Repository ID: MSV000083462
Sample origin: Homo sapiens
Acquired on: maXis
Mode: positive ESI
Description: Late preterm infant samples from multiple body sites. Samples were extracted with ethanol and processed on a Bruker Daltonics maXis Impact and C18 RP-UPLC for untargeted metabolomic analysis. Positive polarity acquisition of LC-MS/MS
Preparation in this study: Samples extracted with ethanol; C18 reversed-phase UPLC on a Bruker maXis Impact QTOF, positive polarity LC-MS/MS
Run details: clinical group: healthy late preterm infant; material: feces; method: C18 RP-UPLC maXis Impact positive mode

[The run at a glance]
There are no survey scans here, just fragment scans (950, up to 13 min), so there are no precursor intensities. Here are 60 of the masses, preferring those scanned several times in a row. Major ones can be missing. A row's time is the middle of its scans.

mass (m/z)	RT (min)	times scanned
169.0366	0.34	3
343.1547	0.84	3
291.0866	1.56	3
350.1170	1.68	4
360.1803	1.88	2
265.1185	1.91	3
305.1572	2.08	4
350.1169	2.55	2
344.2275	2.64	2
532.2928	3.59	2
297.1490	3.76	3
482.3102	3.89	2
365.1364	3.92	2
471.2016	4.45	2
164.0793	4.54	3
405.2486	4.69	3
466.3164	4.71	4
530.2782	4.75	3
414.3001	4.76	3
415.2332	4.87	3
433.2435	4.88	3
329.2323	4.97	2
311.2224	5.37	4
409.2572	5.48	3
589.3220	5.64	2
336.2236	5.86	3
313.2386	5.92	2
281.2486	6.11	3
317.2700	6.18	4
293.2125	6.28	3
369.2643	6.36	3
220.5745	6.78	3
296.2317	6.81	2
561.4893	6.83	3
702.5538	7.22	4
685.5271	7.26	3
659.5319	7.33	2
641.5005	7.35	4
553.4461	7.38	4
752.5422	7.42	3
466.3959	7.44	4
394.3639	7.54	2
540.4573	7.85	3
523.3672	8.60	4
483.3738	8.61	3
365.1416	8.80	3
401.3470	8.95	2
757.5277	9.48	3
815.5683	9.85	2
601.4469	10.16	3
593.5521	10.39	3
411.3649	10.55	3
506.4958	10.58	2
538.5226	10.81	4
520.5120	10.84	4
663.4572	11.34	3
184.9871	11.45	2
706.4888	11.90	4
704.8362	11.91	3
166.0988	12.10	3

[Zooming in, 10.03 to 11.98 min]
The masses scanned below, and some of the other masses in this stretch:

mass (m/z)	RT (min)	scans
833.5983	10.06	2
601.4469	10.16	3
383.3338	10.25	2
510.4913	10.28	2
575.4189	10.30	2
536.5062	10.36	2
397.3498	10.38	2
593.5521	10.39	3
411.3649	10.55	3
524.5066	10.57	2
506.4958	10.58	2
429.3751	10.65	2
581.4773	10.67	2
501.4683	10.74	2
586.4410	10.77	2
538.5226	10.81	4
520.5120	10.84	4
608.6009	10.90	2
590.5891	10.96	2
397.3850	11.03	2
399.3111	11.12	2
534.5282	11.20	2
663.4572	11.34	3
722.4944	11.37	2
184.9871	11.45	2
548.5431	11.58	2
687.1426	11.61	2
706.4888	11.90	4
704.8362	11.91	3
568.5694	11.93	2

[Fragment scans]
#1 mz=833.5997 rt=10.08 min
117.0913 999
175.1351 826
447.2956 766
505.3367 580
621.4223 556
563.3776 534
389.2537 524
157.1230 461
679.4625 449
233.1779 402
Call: No formula scored well. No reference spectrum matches.

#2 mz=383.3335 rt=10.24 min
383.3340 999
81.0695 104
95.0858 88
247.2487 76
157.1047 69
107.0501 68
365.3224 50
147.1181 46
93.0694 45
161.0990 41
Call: Likely formula C27H42O ([M+H]+, ion C27H43O+). Confidence 0.82. Likely class: Steroids and steroid derivatives.
Possible structures for C27H42O [M+H]+ (probability): 3,5-cholestadien-7-one, CC(C)CCCC(C)C1CCC2C3C(=O)C=C4C=CCCC4(C)C3CCC12C, p=28%; CC(C)CCCC(C)C1CCC2C3=CC=C4CC(=O)CCC4(C)C3CCC21C, p=16%; not listed, p=56%
Annotated peaks: 81.0695 C6H9+; 93.0694 C7H9+; 95.0858 C7H11+; 107.0501 C7H7O+; 147.1181 C11H15+; 365.3224 C27H41+ (loss of H2O); 383.3340 precursor

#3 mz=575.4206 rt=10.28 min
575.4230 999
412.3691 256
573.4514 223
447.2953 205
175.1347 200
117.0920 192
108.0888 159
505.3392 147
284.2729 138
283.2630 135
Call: No formula scored well. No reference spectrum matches.

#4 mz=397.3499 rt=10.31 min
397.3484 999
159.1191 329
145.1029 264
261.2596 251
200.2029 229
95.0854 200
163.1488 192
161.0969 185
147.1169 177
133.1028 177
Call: Best ion formula, uncertain: C28H45O+. Confidence 0.76.
Annotated peaks: 95.0854 C7H11+; 133.1028 C10H13+; 145.1029 C11H13+; 147.1169 C11H15+; 161.0969 C11H13O+; 163.1488 C12H19+; 261.2596 C19H33+; 397.3484 precursor

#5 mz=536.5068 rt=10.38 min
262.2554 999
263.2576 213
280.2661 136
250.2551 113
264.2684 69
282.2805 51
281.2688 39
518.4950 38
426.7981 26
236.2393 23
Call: Tentatively the lipid Cer 34:2;O2 (C34H65NO3, [M+H]+). Confidence 0.54.
Annotated peaks: 250.2551 C17H32N+; 262.2554 C18H32N+; 264.2684 C18H34N+; 280.2661 C18H34NO+; 282.2805 C18H36NO+

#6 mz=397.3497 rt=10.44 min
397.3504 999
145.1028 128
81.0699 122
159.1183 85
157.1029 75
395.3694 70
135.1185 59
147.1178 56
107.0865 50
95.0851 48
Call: Composition C28H45O+; not identified further. Confidence 1.00. Likely class: Steroids and steroid derivatives.
Possible structures for C28H44O [M+H]+ (probability): ergosta-5,7,24(28)-trien-3beta-ol, C=C(CCC(C)C1CCC2C3=CC=C4CC(O)CCC4(C)C3CCC21C)C(C)C, p=21%; not listed, p=79%
Annotated peaks: 81.0699 C6H9+; 95.0851 C7H11+; 107.0865 C8H11+; 135.1185 C10H15+; 145.1028 C11H13+; 147.1178 C11H15+; 157.1029 C12H13+; 159.1183 C12H15+; 397.3504 precursor

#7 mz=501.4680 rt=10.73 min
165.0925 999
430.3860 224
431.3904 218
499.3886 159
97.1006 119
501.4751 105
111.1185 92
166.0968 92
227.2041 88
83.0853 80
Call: Tentatively Cc1c(C)c2c(c(C)c1O)CCC(C)(CCCC(C)CCCC(C)CCCC(C)CCCC(C)C)O2 or a related isomer (C34H60O2, [M+H]+). Confidence 0.51. Likely class: Prenol lipids.
Possible structures for C34H60O2 [M+H]+ (probability): Cc1c(C)c2c(c(C)c1O)CCC(C)(CCCC(C)CCCC(C)CCCC(C)CCCC(C)C)O2, p=28%; Cc1c(C)c2c(c(C)c1OCCC(C)C)CCC(C)(CCCC(C)CCCC(C)CCCC(C)C)O2, p=6%; not listed, p=66%
Annotated peaks: 83.0853 C6H11+; 97.1006 C7H13+; 111.1185 C8H15+; 165.0925 C10H13O2+; 431.3904 C29H51O2+ (loss of C5H10)

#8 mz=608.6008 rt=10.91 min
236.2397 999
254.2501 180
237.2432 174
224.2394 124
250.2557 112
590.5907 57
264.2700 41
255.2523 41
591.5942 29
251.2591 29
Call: Tentatively the lipid Cer 39:1;O2 (C39H77NO3, [M+H]+). Confidence 0.66.
Annotated peaks: 224.2394 C15H30N+; 236.2397 C16H30N+; 250.2557 C17H32N+; 254.2501 C16H32NO+; 264.2700 C18H34N+; 590.5907 C39H76NO2+ (loss of H2O)

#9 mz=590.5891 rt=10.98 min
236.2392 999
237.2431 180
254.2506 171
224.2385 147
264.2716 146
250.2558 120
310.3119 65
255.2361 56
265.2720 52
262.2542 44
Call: Elutes with scan 8, and together they fit one molecule, C39H77NO3, as [M+H]+ there and [M+H-H2O]+ here. So this ion is probably C39H76NO2+.
Annotated peaks: 224.2385 C15H30N+; 236.2392 C16H30N+; 250.2558 C17H32N+; 254.2506 C16H32NO+; 262.2542 C18H32N+; 264.2716 C18H34N+; 310.3119 C20H40NO+

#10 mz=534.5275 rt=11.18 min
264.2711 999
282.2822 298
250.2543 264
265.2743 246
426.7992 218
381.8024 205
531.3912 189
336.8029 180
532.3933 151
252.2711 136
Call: Fragments are those of a ceramide. Mass fits Cer 18:1;O2/17:0, C35H69NO3, as [M+H-H2O]+. Double-bond positions are not determined.
Annotated peaks: 250.2543 C17H32N+; 252.2711 C17H34N+; 264.2711 C18H34N+; 282.2822 C18H36NO+

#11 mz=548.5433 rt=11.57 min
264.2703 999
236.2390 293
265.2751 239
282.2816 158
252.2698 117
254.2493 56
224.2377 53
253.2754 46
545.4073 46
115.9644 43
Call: The fragments point to ceramide: Cer 18:1;O2/18:0, C36H71NO3, [M+H-H2O]+. Double-bond positions are not determined.
Annotated peaks: 224.2377 C15H30N+; 236.2390 C16H30N+; 252.2698 C17H34N+; 254.2493 C16H32NO+; 264.2703 C18H34N+; 282.2816 C18H36NO+

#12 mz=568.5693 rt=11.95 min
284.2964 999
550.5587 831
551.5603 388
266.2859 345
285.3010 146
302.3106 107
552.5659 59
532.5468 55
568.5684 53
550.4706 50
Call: C36H73NO3, seen as [M+H]+: Cer 36:0;O2. (ceramide).
Annotated peaks: 266.2859 C18H36N+; 284.2964 C18H38NO+; 532.5468 C36H70NO+ (loss of 2 H2O); 550.5587 C36H72NO2+ (loss of H2O); 568.5684 precursor

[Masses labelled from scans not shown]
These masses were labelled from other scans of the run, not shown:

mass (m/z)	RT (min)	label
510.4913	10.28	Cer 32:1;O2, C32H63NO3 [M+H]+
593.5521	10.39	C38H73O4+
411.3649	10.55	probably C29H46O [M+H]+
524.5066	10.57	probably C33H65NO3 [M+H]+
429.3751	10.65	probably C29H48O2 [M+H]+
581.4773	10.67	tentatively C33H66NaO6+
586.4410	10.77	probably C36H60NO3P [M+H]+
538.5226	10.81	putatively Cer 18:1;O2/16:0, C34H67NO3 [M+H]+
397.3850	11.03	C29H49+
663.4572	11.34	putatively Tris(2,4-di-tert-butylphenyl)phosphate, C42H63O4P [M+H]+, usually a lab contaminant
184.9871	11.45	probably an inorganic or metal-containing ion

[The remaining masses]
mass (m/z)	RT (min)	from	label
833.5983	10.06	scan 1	unassigned
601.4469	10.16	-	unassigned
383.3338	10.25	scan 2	probably C27H42O [M+H]+
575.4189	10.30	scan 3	unassigned
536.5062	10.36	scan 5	tentatively Cer 34:2;O2, C34H65NO3 [M+H]+
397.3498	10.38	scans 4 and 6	tentatively C28H45O+
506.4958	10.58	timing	probably [M+H-H2O]+ of the molecule that gives 524.5066 (C33H65NO3)
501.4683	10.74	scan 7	tentatively Cc1c(C)c2c(c(C)c1O)CCC(C)(CCCC(C)CCCC(C)CCCC(C)CCCC(C)C)O2 or an isomer, C34H60O2 [M+H]+
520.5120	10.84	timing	probably [M+H-H2O]+ of the molecule that gives 538.5226 (putatively Cer 18:1;O2/16:0)
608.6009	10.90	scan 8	tentatively Cer 39:1;O2, C39H77NO3 [M+H]+
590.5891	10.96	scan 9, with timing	probably [M+H-H2O]+ of the molecule that gives 608.6009 (tentatively Cer 39:1;O2)
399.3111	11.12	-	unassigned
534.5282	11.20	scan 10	Cer 18:1;O2/17:0, C35H69NO3 [M+H-H2O]+
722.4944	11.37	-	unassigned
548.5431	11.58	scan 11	Cer 18:1;O2/18:0, C36H71NO3 [M+H-H2O]+
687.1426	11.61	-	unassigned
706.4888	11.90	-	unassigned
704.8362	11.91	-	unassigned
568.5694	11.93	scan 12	putatively Cer 36:0;O2, C36H73NO3 [M+H]+

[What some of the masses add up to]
- At 10.57 min, 2 masses probably come from one molecule, C33H65NO3: 524.5066 [M+H]+ and 506.4958 [M+H-H2O]+.
- At 10.81 min, 2 masses probably come from one molecule, putatively Cer 18:1;O2/16:0 (C34H67NO3): 538.5226 [M+H]+ and 520.5120 [M+H-H2O]+.
- At 10.90 min, 2 masses probably come from one molecule, tentatively Cer 39:1;O2 (C39H77NO3): 608.6009 [M+H]+ and 590.5891 [M+H-H2O]+.